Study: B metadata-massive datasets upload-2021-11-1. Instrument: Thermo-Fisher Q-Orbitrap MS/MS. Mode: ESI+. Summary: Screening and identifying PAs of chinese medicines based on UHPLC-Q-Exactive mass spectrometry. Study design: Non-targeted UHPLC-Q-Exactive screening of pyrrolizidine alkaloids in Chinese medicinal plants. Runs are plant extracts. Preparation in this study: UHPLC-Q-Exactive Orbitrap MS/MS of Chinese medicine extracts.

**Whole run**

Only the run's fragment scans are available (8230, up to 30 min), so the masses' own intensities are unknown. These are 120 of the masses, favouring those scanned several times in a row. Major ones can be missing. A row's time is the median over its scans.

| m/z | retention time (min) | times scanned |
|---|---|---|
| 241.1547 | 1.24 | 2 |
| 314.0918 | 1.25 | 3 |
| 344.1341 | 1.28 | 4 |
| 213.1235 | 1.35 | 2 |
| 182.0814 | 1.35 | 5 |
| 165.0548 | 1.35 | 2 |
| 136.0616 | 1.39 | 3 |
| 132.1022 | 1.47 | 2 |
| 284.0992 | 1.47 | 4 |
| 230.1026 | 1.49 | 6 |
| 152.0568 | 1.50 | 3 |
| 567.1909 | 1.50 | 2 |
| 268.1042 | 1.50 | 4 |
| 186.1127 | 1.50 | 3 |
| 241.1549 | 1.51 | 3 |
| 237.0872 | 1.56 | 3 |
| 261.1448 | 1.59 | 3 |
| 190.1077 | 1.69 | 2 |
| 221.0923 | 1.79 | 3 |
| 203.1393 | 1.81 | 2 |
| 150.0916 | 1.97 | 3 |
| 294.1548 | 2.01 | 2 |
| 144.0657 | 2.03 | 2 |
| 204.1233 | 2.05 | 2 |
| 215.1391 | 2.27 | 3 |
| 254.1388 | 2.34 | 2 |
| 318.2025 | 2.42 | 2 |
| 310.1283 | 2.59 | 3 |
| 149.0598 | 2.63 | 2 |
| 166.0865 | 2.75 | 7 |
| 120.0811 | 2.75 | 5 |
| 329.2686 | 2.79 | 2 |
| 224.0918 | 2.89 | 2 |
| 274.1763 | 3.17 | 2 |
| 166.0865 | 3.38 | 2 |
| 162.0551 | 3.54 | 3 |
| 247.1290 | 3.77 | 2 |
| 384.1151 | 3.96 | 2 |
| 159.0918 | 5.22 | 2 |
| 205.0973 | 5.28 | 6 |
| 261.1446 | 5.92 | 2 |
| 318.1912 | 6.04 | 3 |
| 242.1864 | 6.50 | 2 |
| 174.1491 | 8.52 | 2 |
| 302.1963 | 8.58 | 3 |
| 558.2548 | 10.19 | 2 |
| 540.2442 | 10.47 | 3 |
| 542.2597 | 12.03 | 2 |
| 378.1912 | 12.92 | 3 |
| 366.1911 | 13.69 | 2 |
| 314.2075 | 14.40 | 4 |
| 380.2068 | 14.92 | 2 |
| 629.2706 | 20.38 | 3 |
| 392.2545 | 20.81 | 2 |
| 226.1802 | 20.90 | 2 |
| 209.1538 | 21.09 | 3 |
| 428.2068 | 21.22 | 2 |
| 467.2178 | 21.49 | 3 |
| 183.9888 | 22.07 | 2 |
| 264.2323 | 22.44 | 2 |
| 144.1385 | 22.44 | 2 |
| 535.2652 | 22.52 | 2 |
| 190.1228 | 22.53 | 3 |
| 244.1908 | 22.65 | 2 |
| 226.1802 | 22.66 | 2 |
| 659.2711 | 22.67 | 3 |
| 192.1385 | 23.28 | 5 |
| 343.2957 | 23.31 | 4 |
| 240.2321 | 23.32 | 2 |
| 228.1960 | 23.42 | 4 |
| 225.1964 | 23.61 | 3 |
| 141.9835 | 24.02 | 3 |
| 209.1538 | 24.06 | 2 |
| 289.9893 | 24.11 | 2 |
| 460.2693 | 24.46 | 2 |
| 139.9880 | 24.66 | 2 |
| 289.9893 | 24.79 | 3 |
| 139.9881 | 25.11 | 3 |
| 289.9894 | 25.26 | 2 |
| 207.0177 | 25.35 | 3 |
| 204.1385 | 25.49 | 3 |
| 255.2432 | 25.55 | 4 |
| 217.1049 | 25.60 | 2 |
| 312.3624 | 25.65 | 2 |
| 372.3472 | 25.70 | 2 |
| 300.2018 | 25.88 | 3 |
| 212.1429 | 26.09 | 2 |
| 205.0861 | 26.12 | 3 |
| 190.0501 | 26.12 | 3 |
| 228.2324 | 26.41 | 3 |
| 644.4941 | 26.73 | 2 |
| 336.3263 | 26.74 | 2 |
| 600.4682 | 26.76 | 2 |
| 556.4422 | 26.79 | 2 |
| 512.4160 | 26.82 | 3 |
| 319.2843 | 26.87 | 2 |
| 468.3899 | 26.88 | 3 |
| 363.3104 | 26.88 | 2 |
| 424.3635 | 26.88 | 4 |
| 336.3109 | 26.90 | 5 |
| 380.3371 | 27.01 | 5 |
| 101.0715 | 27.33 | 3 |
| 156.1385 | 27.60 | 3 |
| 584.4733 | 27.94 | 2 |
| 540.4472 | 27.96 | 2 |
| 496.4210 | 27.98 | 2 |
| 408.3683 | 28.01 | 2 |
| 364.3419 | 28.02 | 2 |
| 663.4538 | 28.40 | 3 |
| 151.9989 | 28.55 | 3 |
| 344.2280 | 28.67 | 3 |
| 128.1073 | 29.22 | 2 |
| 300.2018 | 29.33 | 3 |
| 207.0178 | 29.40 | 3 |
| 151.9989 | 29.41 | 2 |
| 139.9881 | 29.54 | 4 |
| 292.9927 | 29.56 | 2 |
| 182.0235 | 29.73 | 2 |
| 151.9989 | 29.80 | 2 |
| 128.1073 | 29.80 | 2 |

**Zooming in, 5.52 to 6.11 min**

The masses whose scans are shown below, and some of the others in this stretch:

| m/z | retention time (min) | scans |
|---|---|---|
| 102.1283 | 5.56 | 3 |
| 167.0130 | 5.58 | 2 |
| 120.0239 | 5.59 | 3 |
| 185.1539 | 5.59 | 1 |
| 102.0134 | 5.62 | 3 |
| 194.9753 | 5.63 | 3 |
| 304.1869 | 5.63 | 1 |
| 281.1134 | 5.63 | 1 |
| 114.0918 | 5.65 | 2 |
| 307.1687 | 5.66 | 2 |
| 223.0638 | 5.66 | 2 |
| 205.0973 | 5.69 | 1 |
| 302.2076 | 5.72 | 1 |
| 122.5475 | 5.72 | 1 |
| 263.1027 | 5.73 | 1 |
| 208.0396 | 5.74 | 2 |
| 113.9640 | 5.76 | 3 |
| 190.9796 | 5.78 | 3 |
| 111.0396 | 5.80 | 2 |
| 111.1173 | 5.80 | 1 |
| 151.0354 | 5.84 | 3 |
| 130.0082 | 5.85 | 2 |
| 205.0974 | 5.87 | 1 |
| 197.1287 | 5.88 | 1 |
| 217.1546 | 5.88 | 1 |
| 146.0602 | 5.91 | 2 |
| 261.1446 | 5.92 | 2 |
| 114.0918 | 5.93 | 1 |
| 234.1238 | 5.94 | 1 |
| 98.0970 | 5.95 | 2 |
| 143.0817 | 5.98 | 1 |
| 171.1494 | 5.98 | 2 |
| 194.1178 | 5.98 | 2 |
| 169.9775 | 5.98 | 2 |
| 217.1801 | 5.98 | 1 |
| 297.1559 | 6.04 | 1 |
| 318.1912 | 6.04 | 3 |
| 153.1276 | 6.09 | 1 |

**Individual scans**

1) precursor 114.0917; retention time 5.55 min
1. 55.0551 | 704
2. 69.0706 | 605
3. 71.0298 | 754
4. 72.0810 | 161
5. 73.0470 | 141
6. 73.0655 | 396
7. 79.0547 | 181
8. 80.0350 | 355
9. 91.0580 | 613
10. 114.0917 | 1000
The ion is C6H12NO+.
Annotated peaks: 114.0917: C6H12NO+ (precursor) | 79.0547: C6H7+ loss of H2O + NH3 | 73.0655: C4H9O+ loss of C2H3N | 72.0810: C4H10N+ loss of C2H2O | 69.0706: C5H9+ loss of CH3NO | 55.0551: C4H7+ loss of C2H5NO

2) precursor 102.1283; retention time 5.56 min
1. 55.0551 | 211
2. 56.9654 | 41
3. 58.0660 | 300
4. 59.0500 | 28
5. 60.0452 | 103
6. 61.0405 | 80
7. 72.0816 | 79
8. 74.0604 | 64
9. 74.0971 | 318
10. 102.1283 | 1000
Neutral losses: C2H4 to 74.0971.

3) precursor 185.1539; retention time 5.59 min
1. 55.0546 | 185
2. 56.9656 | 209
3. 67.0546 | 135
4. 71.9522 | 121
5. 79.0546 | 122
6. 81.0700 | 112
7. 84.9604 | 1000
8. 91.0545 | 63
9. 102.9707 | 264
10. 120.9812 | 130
C11H21O2+; most likely C11H20O2 as [M+H]+. No structure assigned. Some main peaks are unassigned, so the spectrum may be mixed.

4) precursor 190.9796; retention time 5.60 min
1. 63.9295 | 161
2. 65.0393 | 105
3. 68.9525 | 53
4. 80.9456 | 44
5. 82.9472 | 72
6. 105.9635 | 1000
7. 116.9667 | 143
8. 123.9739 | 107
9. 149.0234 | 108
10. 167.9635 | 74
Probably not a sample metabolite as such: calcium adduct ion, CaC3H7N2O3S+.

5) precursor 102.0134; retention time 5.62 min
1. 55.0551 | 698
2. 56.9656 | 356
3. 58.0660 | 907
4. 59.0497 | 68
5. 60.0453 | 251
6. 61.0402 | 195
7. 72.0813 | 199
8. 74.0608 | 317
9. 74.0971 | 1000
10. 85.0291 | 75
Unassigned.

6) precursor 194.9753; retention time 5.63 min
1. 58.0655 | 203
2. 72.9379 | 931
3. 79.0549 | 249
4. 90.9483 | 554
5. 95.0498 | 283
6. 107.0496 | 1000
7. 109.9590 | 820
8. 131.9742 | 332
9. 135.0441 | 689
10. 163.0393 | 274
Not annotated.

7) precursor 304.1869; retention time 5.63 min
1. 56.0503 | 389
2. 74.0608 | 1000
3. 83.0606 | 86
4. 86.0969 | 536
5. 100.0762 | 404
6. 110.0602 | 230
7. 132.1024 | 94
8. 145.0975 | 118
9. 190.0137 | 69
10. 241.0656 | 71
C13H26N3O5+; most likely C13H25N3O5 as [M+H]+. No structure assigned.
Structure candidates for C13H25N3O5 [M+H]+, most likely first: Thr-Ala-Ile, CCC(C)C(NC(=O)C(C)NC(=O)C(N)C(C)O)C(=O)O (0.34) | Thr-Ala-Leu, CC(C)CC(NC(=O)C(C)NC(=O)C(N)C(C)O)C(=O)O (0.12) | Leu-Thr-Ala, CC(C)CC(N)C(=O)NC(C(=O)NC(C)C(=O)O)C(C)O (0.04) | Thr-Ile-Ala, CCC(C)C(NC(=O)C(N)C(C)O)C(=O)NC(C)C(=O)O (0.03) | none of these (0.47)
Annotated peaks: 145.0975: C6H13N2O2+ | 132.1024: C6H14NO2+ | 110.0602: C6H8NO+ | 100.0762: C5H10NO+ | 86.0969: C5H12N+ | 83.0606: C4H7N2+ | 74.0608: C3H8NO+ | 56.0503: C3H6N+

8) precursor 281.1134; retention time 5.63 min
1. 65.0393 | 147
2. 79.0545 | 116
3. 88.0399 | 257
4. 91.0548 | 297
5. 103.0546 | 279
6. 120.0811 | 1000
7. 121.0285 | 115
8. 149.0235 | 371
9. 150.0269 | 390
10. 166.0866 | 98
Likely Asp-Phe, NC(CC(=O)O)C(=O)NC(Cc1ccccc1)C(=O)O or a close isomer (C13H16N2O5, [M+H]+). Class: Carboxylic acids and derivatives.
Annotated peaks: 166.0866: C9H12NO2+ | 149.0235: C8H5O3+ | 121.0285: C7H5O2+ | 120.0811: C8H10N+ | 103.0546: C8H7+ | 91.0548: C7H7+ | 88.0399: C3H6NO2+ | 79.0545: C6H7+ | 65.0393: C5H5+

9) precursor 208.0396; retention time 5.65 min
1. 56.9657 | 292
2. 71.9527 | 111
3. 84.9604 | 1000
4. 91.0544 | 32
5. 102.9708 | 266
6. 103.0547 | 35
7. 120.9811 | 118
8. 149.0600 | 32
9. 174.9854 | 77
Likely inorganic or metal-containing ion.

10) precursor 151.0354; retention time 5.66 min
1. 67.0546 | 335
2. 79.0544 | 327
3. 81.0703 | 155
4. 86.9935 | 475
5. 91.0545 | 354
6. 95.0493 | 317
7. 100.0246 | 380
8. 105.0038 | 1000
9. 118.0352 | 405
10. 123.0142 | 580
Small ions: 95.0493 C6H7O+, 79.0544 C6H7+, 67.0546 C5H7+.

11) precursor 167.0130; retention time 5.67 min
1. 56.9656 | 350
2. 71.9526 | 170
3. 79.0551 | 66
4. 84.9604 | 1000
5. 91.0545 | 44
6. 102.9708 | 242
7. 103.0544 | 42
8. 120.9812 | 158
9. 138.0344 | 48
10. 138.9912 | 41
Probably not a sample metabolite as such: calcium adduct ion, CaC5H7N2O2+.

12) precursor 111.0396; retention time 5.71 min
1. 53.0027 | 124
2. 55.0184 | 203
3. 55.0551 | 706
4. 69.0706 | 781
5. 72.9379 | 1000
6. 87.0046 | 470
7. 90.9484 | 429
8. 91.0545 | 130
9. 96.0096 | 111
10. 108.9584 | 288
Unknown.

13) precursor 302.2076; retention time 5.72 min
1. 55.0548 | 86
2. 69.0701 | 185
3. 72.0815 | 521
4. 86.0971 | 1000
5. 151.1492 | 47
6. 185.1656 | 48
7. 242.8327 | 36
Tentatively Ile-Val-Ala, CCC(C)C(N)C(=O)NC(C(=O)NC(C)C(=O)O)C(C)C or a related isomer (C14H27N3O4, [M+H]+).
Structure candidates for C14H27N3O4 [M+H]+, most likely first: Ile-Val-Ala, CCC(C)C(N)C(=O)NC(C(=O)NC(C)C(=O)O)C(C)C (0.12) | Val-Ile-Ala, CCC(C)C(NC(=O)C(N)C(C)C)C(=O)NC(C)C(=O)O (0.04) | Leu-Val-Ala, CC(C)CC(N)C(=O)NC(C(=O)NC(C)C(=O)O)C(C)C (0.03) | none of these (0.81)
Annotated peaks: 185.1656: C10H21N2O+ | 151.1492: C11H19+ | 86.0971: C5H12N+ | 72.0815: C4H10N+ | 69.0701: C5H9+ | 55.0548: C4H7+

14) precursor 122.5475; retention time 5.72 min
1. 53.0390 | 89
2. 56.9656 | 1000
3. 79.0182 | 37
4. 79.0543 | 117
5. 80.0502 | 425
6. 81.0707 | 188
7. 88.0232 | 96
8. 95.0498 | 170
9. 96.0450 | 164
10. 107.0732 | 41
No confident match or formula.

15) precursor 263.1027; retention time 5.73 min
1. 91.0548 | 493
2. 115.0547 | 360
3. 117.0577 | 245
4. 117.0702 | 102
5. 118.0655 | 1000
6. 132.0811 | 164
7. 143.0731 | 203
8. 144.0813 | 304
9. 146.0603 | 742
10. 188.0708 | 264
Tentatively Konbamidin, O=C(O)CNC(Cc1c[nH]c2ccccc12)C(=O)O or a related isomer (C13H14N2O4, [M+H]+).
Structure candidates for C13H14N2O4 [M+H]+, most likely first: Konbamidin, O=C(O)CNC(Cc1c[nH]c2ccccc12)C(=O)O (0.32) | none of these (0.68)
Annotated peaks: 188.0708: C11H10NO2+ loss of C2H5NO2 | 146.0603: C9H8NO+ | 144.0813: C10H10N+ | 143.0731: C10H9N+• | 132.0811: C9H10N+ | 118.0655: C8H8N+ | 117.0702: C9H9+ | 117.0577: C8H7N+• | 115.0547: C9H7+ | 91.0548: C7H7+

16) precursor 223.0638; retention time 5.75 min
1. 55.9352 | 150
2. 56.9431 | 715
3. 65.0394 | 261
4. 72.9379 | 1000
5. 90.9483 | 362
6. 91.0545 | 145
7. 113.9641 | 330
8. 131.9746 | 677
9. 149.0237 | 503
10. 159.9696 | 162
Probably not a sample metabolite as such: iron adduct ion, FeC8H15N4+.

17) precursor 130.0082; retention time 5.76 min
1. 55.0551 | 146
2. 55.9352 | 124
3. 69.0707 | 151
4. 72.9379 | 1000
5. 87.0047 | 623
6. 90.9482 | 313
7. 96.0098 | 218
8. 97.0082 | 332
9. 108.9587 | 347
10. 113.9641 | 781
Unassigned.

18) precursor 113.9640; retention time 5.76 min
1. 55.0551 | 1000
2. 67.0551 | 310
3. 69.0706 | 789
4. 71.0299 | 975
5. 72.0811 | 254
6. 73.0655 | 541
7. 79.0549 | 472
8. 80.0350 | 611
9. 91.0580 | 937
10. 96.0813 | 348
No annotation.

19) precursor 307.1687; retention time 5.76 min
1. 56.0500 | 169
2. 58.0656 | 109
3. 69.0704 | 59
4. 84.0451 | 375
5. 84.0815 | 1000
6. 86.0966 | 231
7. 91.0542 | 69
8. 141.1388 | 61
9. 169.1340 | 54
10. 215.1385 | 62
Ion formula probably C13H27N2O4S+.
Annotated peaks: 169.1340: C9H17N2O+ | 141.1388: C8H17N2+ | 91.0542: C7H7+ | 86.0966: C5H12N+ | 84.0815: C5H10N+ | 84.0451: C4H6NO+ | 69.0704: C5H9+ | 58.0656: C3H8N+ | 56.0500: C3H6N+

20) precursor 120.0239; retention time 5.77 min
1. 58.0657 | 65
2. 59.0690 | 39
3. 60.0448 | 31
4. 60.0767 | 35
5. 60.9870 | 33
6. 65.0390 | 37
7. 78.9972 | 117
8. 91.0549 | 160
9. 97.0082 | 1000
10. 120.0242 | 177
Unknown.

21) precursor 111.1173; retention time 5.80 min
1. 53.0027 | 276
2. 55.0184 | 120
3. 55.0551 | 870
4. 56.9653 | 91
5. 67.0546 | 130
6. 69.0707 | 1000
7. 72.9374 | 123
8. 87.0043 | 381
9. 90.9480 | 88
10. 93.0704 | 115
The ion is C8H15+.
Structure candidates for C8H16O [M+H-H2O]+, most likely first: Octanal, CCCCCCCC=O (0.07) | 2-Octanone, CCCCCCC(C)=O (0.05) | 1-Octen-3-ol, C=CC(O)CCCCC (0.04) | none of these (0.84)
Annotated peaks: 69.0707: C5H9+ loss of C3H6 | 67.0546: C5H7+ loss of C3H8 | 55.0551: C4H7+ loss of C4H8

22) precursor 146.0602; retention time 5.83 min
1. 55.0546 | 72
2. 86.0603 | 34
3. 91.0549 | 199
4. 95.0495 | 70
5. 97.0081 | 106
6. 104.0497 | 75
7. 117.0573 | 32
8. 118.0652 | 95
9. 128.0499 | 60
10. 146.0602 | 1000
The ion is C9H8NO+. May be an in-source fragment.
Annotated peaks: 146.0602: C9H8NO+ (precursor) | 128.0499: C9H6N+ loss of H2O | 118.0652: C8H8N+ loss of CO | 117.0573: C8H7N+• | 104.0497: C7H6N+ loss of C2H2O | 91.0549: C7H7+ loss of C2HNO

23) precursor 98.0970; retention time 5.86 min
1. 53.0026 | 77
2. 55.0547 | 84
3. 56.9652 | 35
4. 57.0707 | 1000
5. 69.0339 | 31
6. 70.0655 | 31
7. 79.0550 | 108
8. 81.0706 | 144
The ion is C6H12N+.
Annotated peaks: 81.0706: C6H9+ loss of NH3 | 57.0707: C4H9+ loss of C2H3N | 55.0547: C4H7+ loss of C2H5N

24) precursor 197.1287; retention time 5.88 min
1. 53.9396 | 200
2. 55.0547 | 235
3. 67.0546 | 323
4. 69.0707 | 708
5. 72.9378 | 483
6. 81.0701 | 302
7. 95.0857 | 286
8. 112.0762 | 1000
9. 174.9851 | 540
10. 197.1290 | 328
Ion formula probably C10H17N2O2+.
Annotated peaks: 197.1290: C10H17N2O2+ (precursor) | 112.0762: C6H10NO+ loss of C4H7NO | 95.0857: C7H11+ | 81.0701: C6H9+ | 69.0707: C5H9+ | 67.0546: C5H7+ | 55.0547: C4H7+

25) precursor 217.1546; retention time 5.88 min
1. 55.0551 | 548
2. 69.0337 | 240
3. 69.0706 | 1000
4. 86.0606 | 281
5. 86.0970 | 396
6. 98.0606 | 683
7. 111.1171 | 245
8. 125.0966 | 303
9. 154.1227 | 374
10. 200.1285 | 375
C10H21N2O3+; most likely C10H20N2O3 as [M+H]+. No structure assigned. Class: Carboxylic acids and derivatives.
Annotated peaks: 200.1285: C10H18NO3+ loss of NH3 | 154.1227: C9H16NO+ loss of CH5NO2 | 125.0966: C8H13O+ loss of C2H8N2O2 | 111.1171: C8H15+ | 98.0606: C5H8NO+ | 86.0970: C5H12N+ | 86.0606: C4H8NO+ | 69.0706: C5H9+ | 69.0337: C4H5O+ | 55.0551: C4H7+

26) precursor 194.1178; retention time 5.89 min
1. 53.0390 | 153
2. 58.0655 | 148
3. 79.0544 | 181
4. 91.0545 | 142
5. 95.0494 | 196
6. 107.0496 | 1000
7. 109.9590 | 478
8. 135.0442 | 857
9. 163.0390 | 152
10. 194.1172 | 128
The ion is C11H16NO2+.
Annotated peaks: 194.1172: C11H16NO2+ (precursor) | 135.0442: C8H7O2+ loss of C3H9N | 107.0496: C7H7O+ loss of C4H9NO | 95.0494: C6H7O+ loss of C5H9NO | 91.0545: C7H7+ | 79.0544: C6H7+ | 53.0390: C4H5+

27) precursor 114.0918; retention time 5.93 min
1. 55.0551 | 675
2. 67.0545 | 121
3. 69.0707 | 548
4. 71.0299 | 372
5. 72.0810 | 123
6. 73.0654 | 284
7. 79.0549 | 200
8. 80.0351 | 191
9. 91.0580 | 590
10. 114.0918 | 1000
The ion is C6H12NO+.
Annotated peaks: 114.0918: C6H12NO+ (precursor) | 79.0549: C6H7+ loss of H2O + NH3 | 73.0654: C4H9O+ loss of C2H3N | 72.0810: C4H10N+ loss of C2H2O | 69.0707: C5H9+ loss of CH3NO | 67.0545: C5H7+ loss of CH5NO | 55.0551: C4H7+ loss of C2H5NO

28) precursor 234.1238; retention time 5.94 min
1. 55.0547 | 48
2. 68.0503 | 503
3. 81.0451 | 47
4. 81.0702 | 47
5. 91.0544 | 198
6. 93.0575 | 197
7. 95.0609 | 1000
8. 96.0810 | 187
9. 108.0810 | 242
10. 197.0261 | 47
C12H16N3O2+; most likely C12H15N3O2 as [M+H]+. No structure assigned.
Annotated peaks: 108.0810: C7H10N+ | 96.0810: C6H10N+ | 95.0609: C5H7N2+ | 93.0575: C6H7N+• | 91.0544: C7H7+ | 81.0702: C6H9+ | 81.0451: C4H5N2+ | 68.0503: C4H6N+ | 55.0547: C4H7+

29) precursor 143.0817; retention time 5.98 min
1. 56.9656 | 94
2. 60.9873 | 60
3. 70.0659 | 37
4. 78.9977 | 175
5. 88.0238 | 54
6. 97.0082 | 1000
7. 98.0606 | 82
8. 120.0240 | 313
Ion formula probably C6H11N2O2+. Some main peaks are unassigned, so the spectrum may be mixed.

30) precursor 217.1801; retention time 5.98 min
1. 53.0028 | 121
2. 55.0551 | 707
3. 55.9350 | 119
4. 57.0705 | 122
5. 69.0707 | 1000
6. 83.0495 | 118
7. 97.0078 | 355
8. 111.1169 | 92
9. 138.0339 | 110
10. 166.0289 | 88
C12H25O3+; most likely C12H24O3 as [M+H]+. No structure assigned.
Structure candidates for C12H24O3 [M+H]+, most likely first: CC(C)C(=O)OCC(C)(C)C(O)C(C)C (0.07) | (1-hydroxy-2,2,4-trimethylpentan-3-yl) 2-methylpropanoate, CC(C)C(=O)OC(C(C)C)C(C)(C)CO (0.04) | none of these (0.89)
Annotated peaks: 111.1169: C8H15+ | 83.0495: C5H7O+ | 69.0707: C5H9+ | 57.0705: C4H9+ | 55.0551: C4H7+ | 53.0028: C3HO+

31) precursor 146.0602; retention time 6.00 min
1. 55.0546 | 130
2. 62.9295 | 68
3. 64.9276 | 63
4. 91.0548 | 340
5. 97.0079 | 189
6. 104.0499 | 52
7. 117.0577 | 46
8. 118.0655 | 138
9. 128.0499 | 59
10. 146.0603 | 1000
The ion is C9H8NO+.
Annotated peaks: 146.0603: C9H8NO+ (precursor) | 128.0499: C9H6N+ loss of H2O | 118.0655: C8H8N+ loss of CO | 117.0577: C8H7N+• | 104.0499: C7H6N+ loss of C2H2O | 91.0548: C7H7+ loss of C2HNO

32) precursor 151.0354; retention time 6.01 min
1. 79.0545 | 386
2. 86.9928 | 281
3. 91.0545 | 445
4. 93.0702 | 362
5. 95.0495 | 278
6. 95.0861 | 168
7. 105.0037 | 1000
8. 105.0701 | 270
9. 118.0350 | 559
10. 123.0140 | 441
Small ions: 95.0495 C6H7O+, 79.0545 C6H7+.

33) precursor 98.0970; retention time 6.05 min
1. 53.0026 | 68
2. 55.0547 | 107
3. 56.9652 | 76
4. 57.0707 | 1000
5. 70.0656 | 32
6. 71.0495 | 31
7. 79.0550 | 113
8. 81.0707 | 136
The ion is C6H12N+.
Annotated peaks: 81.0707: C6H9+ loss of NH3 | 57.0707: C4H9+ loss of C2H3N | 55.0547: C4H7+ loss of C2H5N

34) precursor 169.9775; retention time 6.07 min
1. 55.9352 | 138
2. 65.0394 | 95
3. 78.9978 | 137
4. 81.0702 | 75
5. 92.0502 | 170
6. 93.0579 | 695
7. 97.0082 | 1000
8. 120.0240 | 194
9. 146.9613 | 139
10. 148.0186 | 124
No annotation.

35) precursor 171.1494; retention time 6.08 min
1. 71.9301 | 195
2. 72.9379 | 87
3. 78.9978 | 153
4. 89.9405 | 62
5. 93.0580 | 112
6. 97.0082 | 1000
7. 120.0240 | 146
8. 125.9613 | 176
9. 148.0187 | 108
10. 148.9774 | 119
Ion formula probably C9H19N2O+. The call may need more than this one scan. Some main peaks are unassigned, so the spectrum may be mixed.

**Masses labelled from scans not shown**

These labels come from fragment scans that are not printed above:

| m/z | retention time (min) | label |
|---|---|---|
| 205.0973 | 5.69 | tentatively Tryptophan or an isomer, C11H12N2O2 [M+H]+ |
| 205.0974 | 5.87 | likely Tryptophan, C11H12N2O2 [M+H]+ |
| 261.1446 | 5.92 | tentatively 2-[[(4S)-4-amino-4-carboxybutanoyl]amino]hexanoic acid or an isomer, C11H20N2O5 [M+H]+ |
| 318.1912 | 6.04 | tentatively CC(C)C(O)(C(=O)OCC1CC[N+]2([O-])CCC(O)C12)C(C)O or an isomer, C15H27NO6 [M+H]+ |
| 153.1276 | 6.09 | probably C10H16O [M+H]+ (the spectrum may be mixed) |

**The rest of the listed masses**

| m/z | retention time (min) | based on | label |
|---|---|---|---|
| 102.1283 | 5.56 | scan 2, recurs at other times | unlabelled (perhaps background, or a peak's tail) |
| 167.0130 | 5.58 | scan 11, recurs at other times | probably a calcium adduct ion (perhaps background, or a peak's tail) |
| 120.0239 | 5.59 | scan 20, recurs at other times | unlabelled (perhaps background, or a peak's tail) |
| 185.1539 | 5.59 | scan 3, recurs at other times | probably C11H20O2 [M+H]+ (the spectrum may be mixed) (perhaps background, or a peak's tail) |
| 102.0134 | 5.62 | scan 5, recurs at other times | unlabelled (perhaps background, or a peak's tail) |
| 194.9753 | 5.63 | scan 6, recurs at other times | unlabelled (perhaps background, or a peak's tail) |
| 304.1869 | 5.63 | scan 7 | probably C13H25N3O5 [M+H]+ |
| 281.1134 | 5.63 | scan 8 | likely Asp-Phe or an isomer, C13H16N2O5 [M+H]+ |
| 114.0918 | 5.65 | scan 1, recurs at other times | C6H12NO+ (perhaps background, or a peak's tail) |
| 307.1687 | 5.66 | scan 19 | tentatively C13H27N2O4S+ |
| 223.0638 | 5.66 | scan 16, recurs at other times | probably an iron adduct ion (perhaps background, or a peak's tail) |
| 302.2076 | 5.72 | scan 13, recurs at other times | tentatively Ile-Val-Ala or an isomer, C14H27N3O4 [M+H]+ (perhaps background, or a peak's tail) |
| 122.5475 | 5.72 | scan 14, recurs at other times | unlabelled (perhaps background, or a peak's tail) |
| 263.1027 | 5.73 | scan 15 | tentatively Konbamidin or an isomer, C13H14N2O4 [M+H]+ |
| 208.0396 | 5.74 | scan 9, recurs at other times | probably an inorganic or metal-containing ion (perhaps background, or a peak's tail) |
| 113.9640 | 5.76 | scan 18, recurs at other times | unlabelled (perhaps background, or a peak's tail) |
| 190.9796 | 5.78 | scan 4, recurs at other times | probably a calcium adduct ion (perhaps background, or a peak's tail) |
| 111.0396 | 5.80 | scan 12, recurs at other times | unlabelled (perhaps background, or a peak's tail) |
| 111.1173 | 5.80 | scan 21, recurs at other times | C8H15+ (perhaps background, or a peak's tail) |
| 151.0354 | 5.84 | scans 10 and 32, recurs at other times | unlabelled (perhaps background, or a peak's tail) |
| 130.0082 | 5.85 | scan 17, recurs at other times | unlabelled (perhaps background, or a peak's tail) |
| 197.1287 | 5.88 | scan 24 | tentatively C10H17N2O2+ |
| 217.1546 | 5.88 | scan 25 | probably C10H20N2O3 [M+H]+ |
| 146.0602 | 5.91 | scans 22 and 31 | C9H8NO+ |
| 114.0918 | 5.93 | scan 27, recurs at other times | C6H12NO+ (perhaps background, or a peak's tail) |
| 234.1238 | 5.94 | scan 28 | probably C12H15N3O2 [M+H]+ |
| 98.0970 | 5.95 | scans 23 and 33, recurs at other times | C6H12N+ (perhaps background, or a peak's tail) |
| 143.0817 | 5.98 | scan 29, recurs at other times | tentatively C6H11N2O2+ (the spectrum may be mixed) (perhaps background, or a peak's tail) |
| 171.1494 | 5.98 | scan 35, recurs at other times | tentatively C9H19N2O+ (the spectrum may be mixed) (perhaps background, or a peak's tail) |
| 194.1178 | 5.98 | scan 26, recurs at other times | C11H16NO2+ (perhaps background, or a peak's tail) |
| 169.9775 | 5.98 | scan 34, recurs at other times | unlabelled (perhaps background, or a peak's tail) |
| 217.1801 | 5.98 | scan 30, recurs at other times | probably C12H24O3 [M+H]+ (perhaps background, or a peak's tail) |
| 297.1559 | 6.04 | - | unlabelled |